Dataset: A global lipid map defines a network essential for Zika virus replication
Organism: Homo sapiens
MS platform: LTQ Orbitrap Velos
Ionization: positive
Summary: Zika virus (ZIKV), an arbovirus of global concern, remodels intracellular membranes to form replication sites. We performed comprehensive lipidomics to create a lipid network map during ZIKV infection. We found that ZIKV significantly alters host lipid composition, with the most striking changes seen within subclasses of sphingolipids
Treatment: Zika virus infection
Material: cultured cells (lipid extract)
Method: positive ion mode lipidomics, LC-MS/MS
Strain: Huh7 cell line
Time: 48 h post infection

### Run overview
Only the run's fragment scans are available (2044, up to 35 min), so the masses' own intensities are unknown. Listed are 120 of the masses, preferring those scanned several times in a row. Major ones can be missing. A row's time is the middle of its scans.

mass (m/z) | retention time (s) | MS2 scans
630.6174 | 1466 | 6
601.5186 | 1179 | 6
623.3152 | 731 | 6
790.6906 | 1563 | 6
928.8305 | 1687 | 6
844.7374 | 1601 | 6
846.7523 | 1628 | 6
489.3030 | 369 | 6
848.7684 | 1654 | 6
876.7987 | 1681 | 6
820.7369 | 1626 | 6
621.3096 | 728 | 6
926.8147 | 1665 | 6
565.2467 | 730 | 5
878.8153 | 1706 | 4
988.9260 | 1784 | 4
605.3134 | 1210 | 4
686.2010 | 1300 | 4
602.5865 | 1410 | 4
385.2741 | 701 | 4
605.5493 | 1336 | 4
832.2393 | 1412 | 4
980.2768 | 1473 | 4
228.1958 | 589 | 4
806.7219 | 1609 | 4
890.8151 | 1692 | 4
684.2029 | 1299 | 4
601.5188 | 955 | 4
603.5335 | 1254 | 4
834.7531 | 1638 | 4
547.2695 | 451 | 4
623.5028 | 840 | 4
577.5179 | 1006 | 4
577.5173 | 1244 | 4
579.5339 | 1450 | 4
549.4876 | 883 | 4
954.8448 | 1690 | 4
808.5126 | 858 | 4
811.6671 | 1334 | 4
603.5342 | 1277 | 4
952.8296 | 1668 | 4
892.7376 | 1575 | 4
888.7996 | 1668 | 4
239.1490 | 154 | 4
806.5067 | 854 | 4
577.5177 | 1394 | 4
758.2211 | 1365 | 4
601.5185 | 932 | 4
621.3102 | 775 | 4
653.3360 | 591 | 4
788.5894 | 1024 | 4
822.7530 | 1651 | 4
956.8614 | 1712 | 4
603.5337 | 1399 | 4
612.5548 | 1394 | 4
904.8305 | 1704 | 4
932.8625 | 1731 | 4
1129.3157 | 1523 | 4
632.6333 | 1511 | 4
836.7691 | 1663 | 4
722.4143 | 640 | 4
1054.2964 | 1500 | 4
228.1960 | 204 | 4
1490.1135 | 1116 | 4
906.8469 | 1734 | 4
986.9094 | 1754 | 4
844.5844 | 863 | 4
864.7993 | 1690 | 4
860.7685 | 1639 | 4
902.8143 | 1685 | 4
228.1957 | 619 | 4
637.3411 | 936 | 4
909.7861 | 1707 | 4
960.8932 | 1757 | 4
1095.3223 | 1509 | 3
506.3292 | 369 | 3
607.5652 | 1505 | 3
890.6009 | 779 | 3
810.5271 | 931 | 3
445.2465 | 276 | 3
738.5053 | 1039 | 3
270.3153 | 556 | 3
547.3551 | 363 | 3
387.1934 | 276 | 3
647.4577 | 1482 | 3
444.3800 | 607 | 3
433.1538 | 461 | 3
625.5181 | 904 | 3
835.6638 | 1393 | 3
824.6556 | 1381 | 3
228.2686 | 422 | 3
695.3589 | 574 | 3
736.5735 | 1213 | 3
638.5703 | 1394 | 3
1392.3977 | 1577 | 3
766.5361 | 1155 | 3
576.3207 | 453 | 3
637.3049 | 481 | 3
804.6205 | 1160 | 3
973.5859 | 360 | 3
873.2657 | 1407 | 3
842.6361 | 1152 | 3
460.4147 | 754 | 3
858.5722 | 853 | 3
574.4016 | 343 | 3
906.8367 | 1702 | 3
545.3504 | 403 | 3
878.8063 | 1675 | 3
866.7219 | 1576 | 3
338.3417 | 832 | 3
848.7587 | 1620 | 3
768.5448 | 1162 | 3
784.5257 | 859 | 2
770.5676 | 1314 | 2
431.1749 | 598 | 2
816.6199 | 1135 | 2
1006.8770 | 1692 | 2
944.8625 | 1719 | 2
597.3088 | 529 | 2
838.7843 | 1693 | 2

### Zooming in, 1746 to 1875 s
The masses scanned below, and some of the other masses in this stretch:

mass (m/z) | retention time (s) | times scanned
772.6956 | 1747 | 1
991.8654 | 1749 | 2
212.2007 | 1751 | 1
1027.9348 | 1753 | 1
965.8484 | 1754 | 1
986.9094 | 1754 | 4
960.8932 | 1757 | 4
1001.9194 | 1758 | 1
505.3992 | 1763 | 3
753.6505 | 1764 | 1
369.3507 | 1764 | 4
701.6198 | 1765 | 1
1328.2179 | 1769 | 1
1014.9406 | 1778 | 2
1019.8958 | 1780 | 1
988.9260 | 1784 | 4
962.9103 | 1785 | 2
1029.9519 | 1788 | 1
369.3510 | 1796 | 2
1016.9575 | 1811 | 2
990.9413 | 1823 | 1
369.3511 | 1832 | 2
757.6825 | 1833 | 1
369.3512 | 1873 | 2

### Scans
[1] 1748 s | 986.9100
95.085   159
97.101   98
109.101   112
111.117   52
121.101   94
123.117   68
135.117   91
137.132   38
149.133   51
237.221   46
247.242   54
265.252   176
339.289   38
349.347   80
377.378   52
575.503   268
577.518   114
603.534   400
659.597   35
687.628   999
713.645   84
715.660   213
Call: Level 3: TG 60:3 | C63H116O6 | [M+NH4]+.
Peak assignments: 95.085 C7H11+; 97.101 C7H13+; 109.101 C8H13+; 111.117 C8H15+; 121.101 C9H13+; 123.117 C9H15+; 135.117 C10H15+; 149.133 C11H17+; 237.221 C16H29O+; 247.242 C18H31+; 265.252 C18H33O+; 349.347 C24H45O+; 377.378 C26H49O+; 575.503 C37H67O4+; 577.518 C37H69O4+; 603.534 C39H71O4+; 687.628 C45H83O4+; 713.645 C47H85O4+; 715.660 C47H87O4+

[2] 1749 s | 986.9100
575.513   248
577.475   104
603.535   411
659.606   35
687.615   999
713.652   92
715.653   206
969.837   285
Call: Ion formula C63H120NO6+; adduct and structure open. Estimated probability 1.00. Class: Glycerolipids.
Peak assignments: 603.535 C39H71O4+; 687.615 C44H81NO4+•

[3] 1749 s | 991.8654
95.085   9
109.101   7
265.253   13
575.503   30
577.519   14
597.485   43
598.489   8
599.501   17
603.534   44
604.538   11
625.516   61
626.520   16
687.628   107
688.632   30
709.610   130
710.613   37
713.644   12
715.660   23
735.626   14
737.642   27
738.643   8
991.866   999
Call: Appears at about the same time as scan 1, and together they fit one molecule, C63H116O6, as [M+NH4]+ there and [M+Na]+ here. So this ion is probably C63H116NaO6+.
Peak assignments: 95.085 C7H11+; 109.101 C8H13+; 265.253 C18H33O+; 575.503 C37H67O4+; 735.626 C47H84NaO4+; 991.866 C63H116NaO6+ (precursor)

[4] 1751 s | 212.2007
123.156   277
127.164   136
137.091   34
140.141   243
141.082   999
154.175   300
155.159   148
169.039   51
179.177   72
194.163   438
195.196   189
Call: Best ion formula, uncertain: C13H26NO+. This scan alone may not settle the call. Much of the strong signal is not assigned to this ion.

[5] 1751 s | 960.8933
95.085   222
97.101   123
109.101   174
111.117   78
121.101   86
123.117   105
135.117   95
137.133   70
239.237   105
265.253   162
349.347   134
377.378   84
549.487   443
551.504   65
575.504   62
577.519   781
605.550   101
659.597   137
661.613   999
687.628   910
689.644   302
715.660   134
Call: Lipid: TG 58:2 (C61H114O6, [M+NH4]+).
Peak assignments: 95.085 C7H11+; 97.101 C7H13+; 109.101 C8H13+; 111.117 C8H15+; 121.101 C9H13+; 123.117 C9H15+; 135.117 C10H15+; 137.133 C10H17+; 239.237 C16H31O+; 265.253 C18H33O+; 349.347 C24H45O+; 377.378 C26H49O+; 549.487 C35H65O4+; 551.504 C35H67O4+; 575.504 C37H67O4+; 577.519 C37H69O4+; 605.550 C39H73O4+; 659.597 C43H79O4+; 661.613 C43H81O4+; 687.628 C45H83O4+; 689.644 C45H85O4+; 715.660 C47H87O4+

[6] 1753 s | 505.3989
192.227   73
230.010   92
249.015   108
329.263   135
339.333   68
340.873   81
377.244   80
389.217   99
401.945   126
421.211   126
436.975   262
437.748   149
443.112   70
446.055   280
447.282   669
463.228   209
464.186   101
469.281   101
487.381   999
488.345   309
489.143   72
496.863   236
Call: Best ion formula, uncertain: C30H53N2O4+. This scan alone may not settle the call. Much of the strong signal is not assigned to this ion.

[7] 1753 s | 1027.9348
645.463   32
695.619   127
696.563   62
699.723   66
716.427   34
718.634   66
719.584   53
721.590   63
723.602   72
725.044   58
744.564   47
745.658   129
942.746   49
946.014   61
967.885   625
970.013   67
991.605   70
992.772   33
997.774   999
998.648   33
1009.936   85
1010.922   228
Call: Best ion formula, uncertain: C65H123N2O6+. Another ion of the same compound would help confirm this.

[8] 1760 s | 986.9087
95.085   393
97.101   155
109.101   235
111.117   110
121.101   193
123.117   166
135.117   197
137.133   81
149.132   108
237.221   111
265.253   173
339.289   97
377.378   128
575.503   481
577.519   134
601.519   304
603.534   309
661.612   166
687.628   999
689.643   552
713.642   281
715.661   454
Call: triacylglycerol; TG 60:3; C63H116O6; [M+NH4]+.
Peak assignments: 95.085 C7H11+; 97.101 C7H13+; 109.101 C8H13+; 111.117 C8H15+; 121.101 C9H13+; 123.117 C9H15+; 135.117 C10H15+; 137.133 C10H17+; 149.132 C11H17+; 237.221 C16H29O+; 265.253 C18H33O+; 339.289 C21H39O3+; 377.378 C26H49O+; 575.503 C37H67O4+; 577.519 C37H69O4+; 601.519 C39H69O4+; 603.534 C39H71O4+; 661.612 C43H81O4+; 687.628 C45H83O4+; 689.643 C45H85O4+; 713.642 C47H85O4+; 715.661 C47H87O4+

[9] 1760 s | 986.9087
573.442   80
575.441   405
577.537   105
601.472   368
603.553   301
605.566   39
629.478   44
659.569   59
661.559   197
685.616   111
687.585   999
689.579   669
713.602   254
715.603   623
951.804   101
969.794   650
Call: Best ion formula, uncertain: C63H120NO6+. Much of the strong signal is not assigned to this ion.

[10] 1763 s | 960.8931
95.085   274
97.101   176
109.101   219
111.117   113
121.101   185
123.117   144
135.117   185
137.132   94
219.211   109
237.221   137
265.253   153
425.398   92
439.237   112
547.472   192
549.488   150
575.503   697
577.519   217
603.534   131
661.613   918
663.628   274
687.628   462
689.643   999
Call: Lipid: TG 58:2 (C61H114O6, [M+NH4]+). Sum composition; the individual chains are not resolved.
Peak assignments: 95.085 C7H11+; 97.101 C7H13+; 109.101 C8H13+; 111.117 C8H15+; 121.101 C9H13+; 123.117 C9H15+; 135.117 C10H15+; 137.132 C10H17+; 219.211 C16H27+; 237.221 C16H29O+; 265.253 C18H33O+; 425.398 C27H53O3+; 547.472 C35H63O4+; 549.488 C35H65O4+; 575.503 C37H67O4+; 577.519 C37H69O4+; 603.534 C39H71O4+; 661.613 C43H81O4+; 663.628 C43H83O4+; 687.628 C45H83O4+; 689.643 C45H85O4+

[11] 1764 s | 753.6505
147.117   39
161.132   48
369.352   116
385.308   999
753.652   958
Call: A weak lead: CE 24:3, C51H86O2, [M+Na]+. Estimated probability 0.62.
Peak assignments: 161.132 C12H17+; 369.352 C27H45+; 385.308 C24H42NaO2+; 753.652 C51H86NaO2+ (precursor)

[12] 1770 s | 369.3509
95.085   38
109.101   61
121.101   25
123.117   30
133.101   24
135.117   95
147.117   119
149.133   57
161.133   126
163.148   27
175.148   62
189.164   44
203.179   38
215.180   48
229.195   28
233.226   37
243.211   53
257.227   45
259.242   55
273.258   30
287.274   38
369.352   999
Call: Ion formula C27H45+; adduct and structure open. Estimated probability 1.00. Class: Steroids and steroid derivatives.
Peak assignments: 95.085 C7H11+; 109.101 C8H13+; 121.101 C9H13+; 123.117 C9H15+; 133.101 C10H13+; 135.117 C10H15+; 147.117 C11H15+; 149.133 C11H17+; 161.133 C12H17+; 163.148 C12H19+; 175.148 C13H19+; 189.164 C14H21+; 203.179 C15H23+; 215.180 C16H23+; 229.195 C17H25+; 233.226 C17H29+; 243.211 C18H27+; 257.227 C19H29+; 259.242 C19H31+; 273.258 C20H33+; 287.274 C21H35+; 369.352 C27H45+ (precursor)

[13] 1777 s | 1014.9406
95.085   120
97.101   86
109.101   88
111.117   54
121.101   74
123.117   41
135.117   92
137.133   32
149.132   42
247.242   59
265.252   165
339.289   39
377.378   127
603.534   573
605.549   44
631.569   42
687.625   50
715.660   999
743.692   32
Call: [M+NH4]+ of TG 62:3, C65H120O6 (rule-based lipid annotation).
Peak assignments: 95.085 C7H11+; 97.101 C7H13+; 109.101 C8H13+; 111.117 C8H15+; 121.101 C9H13+; 123.117 C9H15+; 135.117 C10H15+; 149.132 C11H17+; 247.242 C18H31+; 265.252 C18H33O+; 377.378 C26H49O+; 603.534 C39H71O4+; 605.549 C39H73O4+; 687.625 C45H83O4+; 715.660 C47H87O4+

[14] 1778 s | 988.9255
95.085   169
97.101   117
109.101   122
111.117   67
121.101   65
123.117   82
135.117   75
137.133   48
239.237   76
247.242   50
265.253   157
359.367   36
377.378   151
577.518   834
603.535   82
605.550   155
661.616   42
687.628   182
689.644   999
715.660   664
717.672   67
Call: Lipid: TG 60:2 (C63H118O6, [M+NH4]+). Only the total of carbons and double bonds is known.
Peak assignments: 95.085 C7H11+; 97.101 C7H13+; 109.101 C8H13+; 111.117 C8H15+; 121.101 C9H13+; 123.117 C9H15+; 135.117 C10H15+; 137.133 C10H17+; 239.237 C16H31O+; 247.242 C18H31+; 265.253 C18H33O+; 377.378 C26H49O+; 577.518 C37H69O4+; 603.535 C39H71O4+; 605.550 C39H73O4+; 687.628 C45H83O4+; 689.644 C45H85O4+; 715.660 C47H87O4+

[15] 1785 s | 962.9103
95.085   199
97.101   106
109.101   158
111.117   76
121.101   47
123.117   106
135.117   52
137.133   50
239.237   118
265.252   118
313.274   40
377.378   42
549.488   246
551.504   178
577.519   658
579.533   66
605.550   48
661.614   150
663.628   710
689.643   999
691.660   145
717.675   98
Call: Level 3: TG 58:1 | C61H116O6 | [M+NH4]+.
Peak assignments: 95.085 C7H11+; 97.101 C7H13+; 109.101 C8H13+; 111.117 C8H15+; 121.101 C9H13+; 123.117 C9H15+; 135.117 C10H15+; 137.133 C10H17+; 239.237 C16H31O+; 265.252 C18H33O+; 313.274 C19H37O3+; 377.378 C26H49O+; 549.488 C35H65O4+; 551.504 C35H67O4+; 577.519 C37H69O4+; 579.533 C37H71O4+; 605.550 C39H73O4+; 661.614 C43H81O4+; 663.628 C43H83O4+; 689.643 C45H85O4+; 691.660 C45H87O4+; 717.675 C47H89O4+

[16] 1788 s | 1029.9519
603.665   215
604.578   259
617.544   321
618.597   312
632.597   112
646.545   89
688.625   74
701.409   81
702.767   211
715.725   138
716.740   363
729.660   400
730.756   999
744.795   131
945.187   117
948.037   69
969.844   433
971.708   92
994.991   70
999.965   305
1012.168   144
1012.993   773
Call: Ion formula C65H125N2O6+; adduct and structure open. Another ion of the same compound would help confirm this. Estimated probability 0.92.
Peak assignments: 617.544 C35H73N2O6+; 632.597 C41H78NO3+; 688.625 C44H82NO4+; 729.660 C47H87NO4+•; 744.795 C51H102NO+

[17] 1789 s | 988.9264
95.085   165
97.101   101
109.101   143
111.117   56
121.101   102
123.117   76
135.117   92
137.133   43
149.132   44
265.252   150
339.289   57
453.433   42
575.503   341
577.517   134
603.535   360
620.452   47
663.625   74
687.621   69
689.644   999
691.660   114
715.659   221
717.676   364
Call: [M+NH4]+ of TG 60:2, C63H118O6 (rule-based lipid annotation). Sum composition; the individual chains are not resolved.
Peak assignments: 95.085 C7H11+; 97.101 C7H13+; 109.101 C8H13+; 111.117 C8H15+; 121.101 C9H13+; 123.117 C9H15+; 135.117 C10H15+; 137.133 C10H17+; 149.132 C11H17+; 265.252 C18H33O+; 339.289 C21H39O3+; 575.503 C37H67O4+; 577.517 C37H69O4+; 603.535 C39H71O4+; 689.644 C45H85O4+; 691.660 C45H87O4+; 715.659 C47H87O4+; 717.676 C47H89O4+

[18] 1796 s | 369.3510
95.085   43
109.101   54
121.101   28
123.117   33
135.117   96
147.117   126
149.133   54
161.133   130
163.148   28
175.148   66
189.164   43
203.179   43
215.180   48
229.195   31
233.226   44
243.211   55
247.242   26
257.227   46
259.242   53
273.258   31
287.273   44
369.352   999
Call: Ion formula C27H45+; adduct and structure open. Estimated probability 1.00. Class: Steroids and steroid derivatives.
Peak assignments: 95.085 C7H11+; 109.101 C8H13+; 121.101 C9H13+; 123.117 C9H15+; 135.117 C10H15+; 147.117 C11H15+; 149.133 C11H17+; 161.133 C12H17+; 163.148 C12H19+; 175.148 C13H19+; 189.164 C14H21+; 203.179 C15H23+; 215.180 C16H23+; 229.195 C17H25+; 233.226 C17H29+; 243.211 C18H27+; 247.242 C18H31+; 257.227 C19H29+; 259.242 C19H31+; 273.258 C20H33+; 287.273 C21H35+; 369.352 C27H45+ (precursor)

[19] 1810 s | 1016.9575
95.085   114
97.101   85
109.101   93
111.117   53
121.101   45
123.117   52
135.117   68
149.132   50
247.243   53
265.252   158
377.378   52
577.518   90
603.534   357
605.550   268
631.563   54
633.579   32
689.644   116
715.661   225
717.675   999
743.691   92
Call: Lipid: TG 62:2 (C65H122O6, [M+NH4]+).
Peak assignments: 95.085 C7H11+; 97.101 C7H13+; 109.101 C8H13+; 111.117 C8H15+; 121.101 C9H13+; 123.117 C9H15+; 135.117 C10H15+; 149.132 C11H17+; 265.252 C18H33O+; 377.378 C26H49O+; 577.518 C37H69O4+; 603.534 C39H71O4+; 605.550 C39H73O4+; 631.563 C41H75O4+; 689.644 C45H85O4+; 715.661 C47H87O4+; 717.675 C47H89O4+; 743.691 C49H91O4+

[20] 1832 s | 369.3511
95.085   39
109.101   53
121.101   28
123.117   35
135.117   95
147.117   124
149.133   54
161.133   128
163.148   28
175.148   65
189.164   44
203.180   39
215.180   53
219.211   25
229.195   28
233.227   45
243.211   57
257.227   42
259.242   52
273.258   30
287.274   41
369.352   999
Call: Ion formula C27H45+; adduct and structure open. Estimated probability 1.00. Class: Steroids and steroid derivatives.
Peak assignments: 95.085 C7H11+; 109.101 C8H13+; 121.101 C9H13+; 123.117 C9H15+; 135.117 C10H15+; 147.117 C11H15+; 149.133 C11H17+; 161.133 C12H17+; 163.148 C12H19+; 175.148 C13H19+; 189.164 C14H21+; 203.180 C15H23+; 215.180 C16H23+; 219.211 C16H27+; 229.195 C17H25+; 233.227 C17H29+; 243.211 C18H27+; 257.227 C19H29+; 259.242 C19H31+; 273.258 C20H33+; 287.274 C21H35+; 369.352 C27H45+ (precursor)

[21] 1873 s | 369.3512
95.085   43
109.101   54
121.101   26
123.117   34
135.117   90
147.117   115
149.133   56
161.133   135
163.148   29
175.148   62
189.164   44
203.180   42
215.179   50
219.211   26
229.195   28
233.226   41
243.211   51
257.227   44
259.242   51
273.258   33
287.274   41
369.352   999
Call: Ion formula C27H45+; adduct and structure open. Estimated probability 1.00. Class: Steroids and steroid derivatives.
Peak assignments: 95.085 C7H11+; 109.101 C8H13+; 121.101 C9H13+; 123.117 C9H15+; 135.117 C10H15+; 147.117 C11H15+; 149.133 C11H17+; 161.133 C12H17+; 163.148 C12H19+; 175.148 C13H19+; 189.164 C14H21+; 203.180 C15H23+; 215.179 C16H23+; 219.211 C16H27+; 229.195 C17H25+; 233.226 C17H29+; 243.211 C18H27+; 257.227 C19H29+; 259.242 C19H31+; 273.258 C20H33+; 287.274 C21H35+; 369.352 C27H45+ (precursor)

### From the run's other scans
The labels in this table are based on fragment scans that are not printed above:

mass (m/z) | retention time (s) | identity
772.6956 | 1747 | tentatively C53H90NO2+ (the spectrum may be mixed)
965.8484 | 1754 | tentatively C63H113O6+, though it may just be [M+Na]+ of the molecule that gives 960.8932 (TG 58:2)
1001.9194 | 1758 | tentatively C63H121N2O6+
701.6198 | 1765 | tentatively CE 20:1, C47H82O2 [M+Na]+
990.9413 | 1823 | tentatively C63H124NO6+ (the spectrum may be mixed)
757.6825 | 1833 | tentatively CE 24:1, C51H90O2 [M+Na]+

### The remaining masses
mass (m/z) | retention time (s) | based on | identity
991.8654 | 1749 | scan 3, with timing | probably [M+Na]+ of the molecule that gives 986.9094 (TG 60:3)
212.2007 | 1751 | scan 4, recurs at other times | tentatively C13H26NO+ (the spectrum may be mixed) (perhaps background, or a peak's tail)
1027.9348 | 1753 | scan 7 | tentatively C65H123N2O6+
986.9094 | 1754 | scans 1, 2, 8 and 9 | TG 60:3, C63H116O6 [M+NH4]+
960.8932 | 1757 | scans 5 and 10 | TG 58:2, C61H114O6 [M+NH4]+
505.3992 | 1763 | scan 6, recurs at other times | tentatively C30H53N2O4+ (the spectrum may be mixed) (perhaps background, or a peak's tail)
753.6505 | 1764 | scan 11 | tentatively CE 24:3, C51H86O2 [M+Na]+
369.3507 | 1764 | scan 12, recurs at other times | C27H45+ (perhaps background, or a peak's tail)
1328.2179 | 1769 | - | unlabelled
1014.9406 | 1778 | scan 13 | TG 62:3, C65H120O6 [M+NH4]+
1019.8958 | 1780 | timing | probably [M+Na]+ of the molecule that gives 1014.9406 (TG 62:3)
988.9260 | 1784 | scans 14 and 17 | TG 60:2, C63H118O6 [M+NH4]+
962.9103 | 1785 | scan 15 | TG 58:1, C61H116O6 [M+NH4]+
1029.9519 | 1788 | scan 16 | probably C65H125N2O6+
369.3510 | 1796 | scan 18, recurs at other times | C27H45+ (perhaps background, or a peak's tail)
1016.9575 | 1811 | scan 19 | TG 62:2, C65H122O6 [M+NH4]+
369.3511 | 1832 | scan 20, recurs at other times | C27H45+ (perhaps background, or a peak's tail)
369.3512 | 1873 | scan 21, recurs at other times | C27H45+ (perhaps background, or a peak's tail)

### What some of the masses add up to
- At 1754 s, 2 masses probably come from one molecule, TG 60:3 (C63H116O6): 986.9094 [M+NH4]+ and 991.8654 [M+Na]+.
- At 1778 s, 2 masses probably come from one molecule, TG 62:3 (C65H120O6): 1014.9406 [M+NH4]+ and 1019.8958 [M+Na]+.